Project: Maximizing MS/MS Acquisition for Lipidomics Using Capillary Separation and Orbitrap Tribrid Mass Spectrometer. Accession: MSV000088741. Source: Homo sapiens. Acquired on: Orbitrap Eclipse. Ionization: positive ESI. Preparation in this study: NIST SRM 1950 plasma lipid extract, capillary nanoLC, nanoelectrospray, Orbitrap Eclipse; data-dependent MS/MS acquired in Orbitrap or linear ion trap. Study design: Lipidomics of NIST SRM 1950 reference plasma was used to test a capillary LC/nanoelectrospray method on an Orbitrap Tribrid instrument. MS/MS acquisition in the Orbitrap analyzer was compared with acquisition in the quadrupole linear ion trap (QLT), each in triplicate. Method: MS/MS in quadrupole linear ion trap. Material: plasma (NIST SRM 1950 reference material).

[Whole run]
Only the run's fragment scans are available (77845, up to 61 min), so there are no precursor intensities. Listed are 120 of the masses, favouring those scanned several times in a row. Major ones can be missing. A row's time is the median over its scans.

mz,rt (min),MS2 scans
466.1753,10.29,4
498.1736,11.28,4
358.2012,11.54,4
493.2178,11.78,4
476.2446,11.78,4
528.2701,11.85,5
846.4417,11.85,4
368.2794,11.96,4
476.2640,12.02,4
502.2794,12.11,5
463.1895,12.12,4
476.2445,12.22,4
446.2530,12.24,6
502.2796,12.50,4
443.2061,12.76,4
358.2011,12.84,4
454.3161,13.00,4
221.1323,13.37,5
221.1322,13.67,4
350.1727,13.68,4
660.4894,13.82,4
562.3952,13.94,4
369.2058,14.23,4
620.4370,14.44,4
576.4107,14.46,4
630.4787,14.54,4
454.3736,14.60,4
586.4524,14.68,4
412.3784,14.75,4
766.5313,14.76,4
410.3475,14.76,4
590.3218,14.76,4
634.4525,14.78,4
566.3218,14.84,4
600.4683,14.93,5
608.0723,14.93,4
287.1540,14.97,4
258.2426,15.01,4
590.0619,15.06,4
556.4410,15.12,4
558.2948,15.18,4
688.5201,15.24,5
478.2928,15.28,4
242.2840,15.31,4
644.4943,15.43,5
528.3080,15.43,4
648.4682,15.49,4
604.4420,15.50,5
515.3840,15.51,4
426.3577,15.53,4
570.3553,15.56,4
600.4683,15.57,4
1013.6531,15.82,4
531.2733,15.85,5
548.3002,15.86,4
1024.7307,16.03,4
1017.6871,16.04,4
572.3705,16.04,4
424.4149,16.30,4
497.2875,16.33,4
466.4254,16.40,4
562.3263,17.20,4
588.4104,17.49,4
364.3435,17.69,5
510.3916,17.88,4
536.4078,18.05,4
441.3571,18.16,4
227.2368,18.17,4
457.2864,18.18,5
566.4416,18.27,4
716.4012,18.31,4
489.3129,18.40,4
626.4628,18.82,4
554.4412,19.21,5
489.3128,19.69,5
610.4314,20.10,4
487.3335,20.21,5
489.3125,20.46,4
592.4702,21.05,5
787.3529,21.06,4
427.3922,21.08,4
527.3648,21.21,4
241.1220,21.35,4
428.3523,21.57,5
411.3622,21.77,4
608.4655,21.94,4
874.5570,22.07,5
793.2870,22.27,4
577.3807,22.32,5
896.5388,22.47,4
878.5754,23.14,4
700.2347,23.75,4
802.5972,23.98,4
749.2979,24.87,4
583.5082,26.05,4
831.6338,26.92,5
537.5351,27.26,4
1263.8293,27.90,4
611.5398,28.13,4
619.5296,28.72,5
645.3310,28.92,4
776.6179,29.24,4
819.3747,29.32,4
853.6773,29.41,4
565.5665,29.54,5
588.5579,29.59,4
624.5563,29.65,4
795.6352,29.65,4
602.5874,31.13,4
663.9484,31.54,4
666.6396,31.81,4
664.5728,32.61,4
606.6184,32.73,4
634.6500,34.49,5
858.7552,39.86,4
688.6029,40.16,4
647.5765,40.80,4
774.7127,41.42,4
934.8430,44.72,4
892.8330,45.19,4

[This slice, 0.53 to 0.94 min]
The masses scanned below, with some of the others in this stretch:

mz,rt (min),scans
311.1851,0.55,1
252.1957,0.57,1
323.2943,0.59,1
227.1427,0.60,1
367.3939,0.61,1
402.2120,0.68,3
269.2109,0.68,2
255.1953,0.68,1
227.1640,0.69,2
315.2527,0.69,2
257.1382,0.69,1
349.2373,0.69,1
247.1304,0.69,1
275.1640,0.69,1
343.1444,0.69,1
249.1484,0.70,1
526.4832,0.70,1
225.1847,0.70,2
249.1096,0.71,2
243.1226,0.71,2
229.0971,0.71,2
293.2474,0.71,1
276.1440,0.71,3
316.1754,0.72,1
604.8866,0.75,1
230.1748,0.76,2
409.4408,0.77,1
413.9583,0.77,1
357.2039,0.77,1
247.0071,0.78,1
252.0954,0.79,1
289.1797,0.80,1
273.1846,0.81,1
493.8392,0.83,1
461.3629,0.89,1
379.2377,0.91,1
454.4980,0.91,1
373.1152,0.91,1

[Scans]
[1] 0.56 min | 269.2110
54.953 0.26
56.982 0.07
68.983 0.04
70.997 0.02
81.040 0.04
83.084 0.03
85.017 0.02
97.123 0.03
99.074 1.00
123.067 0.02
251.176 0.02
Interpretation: The ion is C16H29O3+. This scan alone may not settle the call. Much of the strong signal is not assigned to this ion.

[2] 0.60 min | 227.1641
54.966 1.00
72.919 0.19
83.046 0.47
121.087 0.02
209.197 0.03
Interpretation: The ion is C13H23O3+. This scan alone may not settle the call. Much of the strong signal is not assigned to this ion.

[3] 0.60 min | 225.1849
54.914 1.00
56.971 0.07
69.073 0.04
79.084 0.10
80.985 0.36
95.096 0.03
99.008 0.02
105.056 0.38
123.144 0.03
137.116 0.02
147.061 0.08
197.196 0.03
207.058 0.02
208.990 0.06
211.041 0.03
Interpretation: Tentative composition C14H25O2+.

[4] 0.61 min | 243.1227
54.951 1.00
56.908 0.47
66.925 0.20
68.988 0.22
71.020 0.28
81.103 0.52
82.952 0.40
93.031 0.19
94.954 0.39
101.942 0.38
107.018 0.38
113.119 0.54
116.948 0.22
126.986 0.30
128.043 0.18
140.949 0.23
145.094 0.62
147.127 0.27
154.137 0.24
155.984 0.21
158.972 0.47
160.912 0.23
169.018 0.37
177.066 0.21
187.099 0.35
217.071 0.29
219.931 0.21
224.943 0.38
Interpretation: Tentative composition C12H19O5+. This ion alone may not settle the call.

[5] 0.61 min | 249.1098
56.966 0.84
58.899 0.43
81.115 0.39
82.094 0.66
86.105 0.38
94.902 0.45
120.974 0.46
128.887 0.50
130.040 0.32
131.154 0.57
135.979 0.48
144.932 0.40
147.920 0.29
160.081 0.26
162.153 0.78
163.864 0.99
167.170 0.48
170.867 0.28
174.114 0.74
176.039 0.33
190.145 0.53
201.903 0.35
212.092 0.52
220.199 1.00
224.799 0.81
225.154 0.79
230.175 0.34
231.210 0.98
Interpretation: The ion is C12H18NaO4+. This ion alone may not settle the call.

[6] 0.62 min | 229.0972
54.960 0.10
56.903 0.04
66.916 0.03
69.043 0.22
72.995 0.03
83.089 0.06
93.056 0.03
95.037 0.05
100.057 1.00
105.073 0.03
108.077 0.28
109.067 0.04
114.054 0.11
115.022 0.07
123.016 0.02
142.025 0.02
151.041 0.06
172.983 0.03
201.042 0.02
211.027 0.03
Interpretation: Tentative composition C13H13N2O2+. Much of the strong signal is not assigned to this ion.

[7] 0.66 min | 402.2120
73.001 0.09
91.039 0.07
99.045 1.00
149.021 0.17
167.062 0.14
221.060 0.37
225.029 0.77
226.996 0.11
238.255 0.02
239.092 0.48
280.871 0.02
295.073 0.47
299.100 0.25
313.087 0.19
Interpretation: Tentative composition C19H32NO8+. This scan alone may not settle the call.

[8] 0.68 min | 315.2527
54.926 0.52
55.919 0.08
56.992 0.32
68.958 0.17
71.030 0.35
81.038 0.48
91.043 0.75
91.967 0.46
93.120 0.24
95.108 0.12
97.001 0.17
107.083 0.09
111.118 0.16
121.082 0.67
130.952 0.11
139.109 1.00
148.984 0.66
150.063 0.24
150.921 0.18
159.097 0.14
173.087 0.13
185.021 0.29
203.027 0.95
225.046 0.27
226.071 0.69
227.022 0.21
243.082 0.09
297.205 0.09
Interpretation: Tentative composition C18H35O4+. Much of the strong signal is not assigned to this ion.

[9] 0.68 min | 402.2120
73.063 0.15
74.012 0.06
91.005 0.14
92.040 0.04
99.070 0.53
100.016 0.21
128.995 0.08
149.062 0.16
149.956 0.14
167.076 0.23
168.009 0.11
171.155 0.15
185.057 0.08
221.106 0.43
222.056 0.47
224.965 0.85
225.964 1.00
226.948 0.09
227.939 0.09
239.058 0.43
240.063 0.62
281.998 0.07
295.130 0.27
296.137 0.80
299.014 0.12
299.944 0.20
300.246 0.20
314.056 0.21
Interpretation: Tentative composition C19H32NO8+. This scan alone may not settle the call. Much of the strong signal is not assigned to this ion.

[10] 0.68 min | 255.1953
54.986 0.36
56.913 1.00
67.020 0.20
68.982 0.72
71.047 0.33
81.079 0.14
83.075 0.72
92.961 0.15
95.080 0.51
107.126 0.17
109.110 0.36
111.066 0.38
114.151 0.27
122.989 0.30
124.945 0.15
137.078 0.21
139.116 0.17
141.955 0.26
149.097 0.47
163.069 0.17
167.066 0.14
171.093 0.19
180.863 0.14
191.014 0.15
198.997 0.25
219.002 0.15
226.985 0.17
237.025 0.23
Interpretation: No formula scored well. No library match.

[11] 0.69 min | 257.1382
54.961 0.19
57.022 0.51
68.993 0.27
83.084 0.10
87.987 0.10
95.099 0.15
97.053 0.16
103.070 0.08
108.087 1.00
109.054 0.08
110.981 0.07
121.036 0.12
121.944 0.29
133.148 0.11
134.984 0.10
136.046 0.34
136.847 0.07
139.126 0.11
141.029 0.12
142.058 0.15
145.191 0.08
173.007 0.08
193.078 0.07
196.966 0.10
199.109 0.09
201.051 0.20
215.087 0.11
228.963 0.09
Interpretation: No formula scored well. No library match.

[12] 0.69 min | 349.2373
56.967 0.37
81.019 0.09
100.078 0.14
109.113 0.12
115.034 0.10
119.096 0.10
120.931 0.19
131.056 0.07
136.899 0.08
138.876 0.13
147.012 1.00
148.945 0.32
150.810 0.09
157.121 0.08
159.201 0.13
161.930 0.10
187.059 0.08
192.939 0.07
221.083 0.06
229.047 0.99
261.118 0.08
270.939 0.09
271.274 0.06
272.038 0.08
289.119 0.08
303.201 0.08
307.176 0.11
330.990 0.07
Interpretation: Tentative composition C21H33O4+. Much of the strong signal is not assigned to this ion.

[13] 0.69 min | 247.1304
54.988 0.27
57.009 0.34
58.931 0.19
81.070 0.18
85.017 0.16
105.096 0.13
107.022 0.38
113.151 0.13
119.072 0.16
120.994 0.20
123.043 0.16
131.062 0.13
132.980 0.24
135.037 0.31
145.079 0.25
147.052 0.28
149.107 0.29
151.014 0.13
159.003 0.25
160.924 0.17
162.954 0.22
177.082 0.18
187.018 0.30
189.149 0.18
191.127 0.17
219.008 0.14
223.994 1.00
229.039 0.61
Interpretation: No formula scored well. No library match.

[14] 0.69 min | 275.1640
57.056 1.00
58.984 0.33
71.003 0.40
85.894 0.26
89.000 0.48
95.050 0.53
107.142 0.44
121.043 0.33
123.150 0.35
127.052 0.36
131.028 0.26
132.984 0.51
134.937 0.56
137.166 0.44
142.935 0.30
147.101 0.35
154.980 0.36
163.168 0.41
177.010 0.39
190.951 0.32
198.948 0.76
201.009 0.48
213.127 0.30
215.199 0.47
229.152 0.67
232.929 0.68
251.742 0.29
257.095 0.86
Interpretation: No formula scored well. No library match.

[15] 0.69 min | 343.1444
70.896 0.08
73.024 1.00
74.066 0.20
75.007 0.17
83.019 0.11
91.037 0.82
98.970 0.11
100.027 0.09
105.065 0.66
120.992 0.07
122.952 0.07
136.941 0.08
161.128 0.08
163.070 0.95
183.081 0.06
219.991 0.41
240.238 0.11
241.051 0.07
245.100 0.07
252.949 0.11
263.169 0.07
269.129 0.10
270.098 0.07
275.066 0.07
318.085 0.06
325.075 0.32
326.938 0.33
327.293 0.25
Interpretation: No formula scored well. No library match.

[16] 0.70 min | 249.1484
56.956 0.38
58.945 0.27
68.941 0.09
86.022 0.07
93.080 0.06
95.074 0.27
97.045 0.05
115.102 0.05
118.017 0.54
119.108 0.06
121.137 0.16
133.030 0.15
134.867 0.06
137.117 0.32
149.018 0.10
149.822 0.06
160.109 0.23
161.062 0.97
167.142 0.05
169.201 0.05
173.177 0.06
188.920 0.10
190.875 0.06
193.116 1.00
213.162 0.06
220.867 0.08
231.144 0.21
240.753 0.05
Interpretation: Tentative composition C15H21O3+. Much of the strong signal is not assigned to this ion.

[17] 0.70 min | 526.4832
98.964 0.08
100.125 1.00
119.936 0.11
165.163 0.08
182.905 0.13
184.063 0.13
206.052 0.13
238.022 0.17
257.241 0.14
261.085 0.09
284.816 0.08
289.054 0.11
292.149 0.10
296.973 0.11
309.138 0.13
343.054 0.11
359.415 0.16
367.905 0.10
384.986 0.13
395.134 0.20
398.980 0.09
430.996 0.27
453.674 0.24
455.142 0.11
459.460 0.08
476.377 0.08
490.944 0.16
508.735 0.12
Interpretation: Tentative composition C32H64NO4+. Much of the strong signal is not assigned to this ion.

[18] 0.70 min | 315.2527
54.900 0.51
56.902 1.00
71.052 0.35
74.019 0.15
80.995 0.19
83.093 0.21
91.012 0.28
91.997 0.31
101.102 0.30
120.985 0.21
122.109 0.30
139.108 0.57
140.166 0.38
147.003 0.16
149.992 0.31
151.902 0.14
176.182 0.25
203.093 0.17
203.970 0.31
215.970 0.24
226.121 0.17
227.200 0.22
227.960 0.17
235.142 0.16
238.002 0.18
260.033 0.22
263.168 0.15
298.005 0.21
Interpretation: Tentative composition C18H35O4+. Much of the strong signal is not assigned to this ion.

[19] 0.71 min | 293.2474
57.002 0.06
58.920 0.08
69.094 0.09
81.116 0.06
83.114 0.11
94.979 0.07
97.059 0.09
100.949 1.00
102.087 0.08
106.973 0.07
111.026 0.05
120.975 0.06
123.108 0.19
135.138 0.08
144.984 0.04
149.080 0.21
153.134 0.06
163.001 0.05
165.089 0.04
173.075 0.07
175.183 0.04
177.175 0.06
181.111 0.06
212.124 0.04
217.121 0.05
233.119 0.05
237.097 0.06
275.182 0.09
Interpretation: Tentative composition C19H33O2+. This scan alone may not settle the call. Much of the strong signal is not assigned to this ion.

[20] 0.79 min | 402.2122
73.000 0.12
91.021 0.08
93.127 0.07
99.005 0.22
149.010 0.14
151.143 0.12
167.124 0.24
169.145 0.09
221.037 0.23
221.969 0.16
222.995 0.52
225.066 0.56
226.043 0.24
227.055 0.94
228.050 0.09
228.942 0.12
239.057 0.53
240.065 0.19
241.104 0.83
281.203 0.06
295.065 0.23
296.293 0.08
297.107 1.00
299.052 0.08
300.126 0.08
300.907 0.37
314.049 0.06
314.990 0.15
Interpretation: Likely siloxane background ion. This scan alone may not settle the call. (p = 0.93)

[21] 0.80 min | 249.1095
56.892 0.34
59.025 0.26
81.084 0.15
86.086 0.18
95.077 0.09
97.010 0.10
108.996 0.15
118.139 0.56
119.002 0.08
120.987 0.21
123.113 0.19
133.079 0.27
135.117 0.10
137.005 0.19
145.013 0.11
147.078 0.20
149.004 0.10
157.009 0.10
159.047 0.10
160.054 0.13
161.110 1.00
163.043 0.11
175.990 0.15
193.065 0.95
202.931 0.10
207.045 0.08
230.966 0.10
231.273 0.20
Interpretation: No formula scored well. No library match.

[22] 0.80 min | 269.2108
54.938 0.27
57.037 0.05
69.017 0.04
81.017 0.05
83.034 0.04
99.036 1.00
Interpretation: Tentative composition C16H29O3+. This scan alone may not settle the call. Much of the strong signal is not assigned to this ion.

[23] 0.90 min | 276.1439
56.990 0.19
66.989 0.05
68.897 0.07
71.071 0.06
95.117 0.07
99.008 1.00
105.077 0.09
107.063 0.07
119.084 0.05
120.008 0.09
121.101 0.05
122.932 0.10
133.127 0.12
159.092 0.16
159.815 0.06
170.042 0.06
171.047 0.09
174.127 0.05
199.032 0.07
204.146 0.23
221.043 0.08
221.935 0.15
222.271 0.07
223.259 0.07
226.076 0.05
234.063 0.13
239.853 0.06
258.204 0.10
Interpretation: No formula scored well. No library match.

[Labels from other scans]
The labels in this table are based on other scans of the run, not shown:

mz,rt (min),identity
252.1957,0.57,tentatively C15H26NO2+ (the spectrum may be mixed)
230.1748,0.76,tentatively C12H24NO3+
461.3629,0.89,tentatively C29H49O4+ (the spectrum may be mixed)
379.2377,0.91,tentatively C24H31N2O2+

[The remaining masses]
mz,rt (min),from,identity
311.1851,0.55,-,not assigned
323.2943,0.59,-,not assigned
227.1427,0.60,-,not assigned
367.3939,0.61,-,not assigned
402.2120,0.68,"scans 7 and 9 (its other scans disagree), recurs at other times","tentatively C19H32NO8+ (perhaps background, or a peak's tail)"
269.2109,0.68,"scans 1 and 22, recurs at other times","probably C16H29O3+ (the spectrum may be mixed) (perhaps background, or a peak's tail)"
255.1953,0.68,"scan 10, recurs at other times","not assigned (perhaps background, or a peak's tail)"
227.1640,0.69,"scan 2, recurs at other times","probably C13H23O3+ (the spectrum may be mixed) (perhaps background, or a peak's tail)"
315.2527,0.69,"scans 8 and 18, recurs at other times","tentatively C18H35O4+ (the spectrum may be mixed) (perhaps background, or a peak's tail)"
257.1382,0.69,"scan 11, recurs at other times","not assigned (perhaps background, or a peak's tail)"
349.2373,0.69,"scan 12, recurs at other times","tentatively C21H33O4+ (the spectrum may be mixed) (perhaps background, or a peak's tail)"
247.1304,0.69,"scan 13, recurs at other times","not assigned (perhaps background, or a peak's tail)"
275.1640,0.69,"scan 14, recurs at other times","not assigned (perhaps background, or a peak's tail)"
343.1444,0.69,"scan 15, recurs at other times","not assigned (perhaps background, or a peak's tail)"
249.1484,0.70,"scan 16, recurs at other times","tentatively C15H21O3+ (the spectrum may be mixed) (perhaps background, or a peak's tail)"
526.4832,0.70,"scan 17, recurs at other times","tentatively C32H64NO4+ (the spectrum may be mixed) (perhaps background, or a peak's tail)"
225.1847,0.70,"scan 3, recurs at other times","tentatively C14H25O2+ (perhaps background, or a peak's tail)"
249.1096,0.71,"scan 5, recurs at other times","probably C12H18NaO4+ (perhaps background, or a peak's tail)"
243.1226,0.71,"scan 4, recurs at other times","tentatively C12H19O5+ (perhaps background, or a peak's tail)"
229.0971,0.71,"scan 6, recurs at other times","tentatively C13H13N2O2+ (the spectrum may be mixed) (perhaps background, or a peak's tail)"
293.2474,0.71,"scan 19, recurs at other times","tentatively C19H33O2+ (the spectrum may be mixed) (perhaps background, or a peak's tail)"
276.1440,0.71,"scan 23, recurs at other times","not assigned (perhaps background, or a peak's tail)"
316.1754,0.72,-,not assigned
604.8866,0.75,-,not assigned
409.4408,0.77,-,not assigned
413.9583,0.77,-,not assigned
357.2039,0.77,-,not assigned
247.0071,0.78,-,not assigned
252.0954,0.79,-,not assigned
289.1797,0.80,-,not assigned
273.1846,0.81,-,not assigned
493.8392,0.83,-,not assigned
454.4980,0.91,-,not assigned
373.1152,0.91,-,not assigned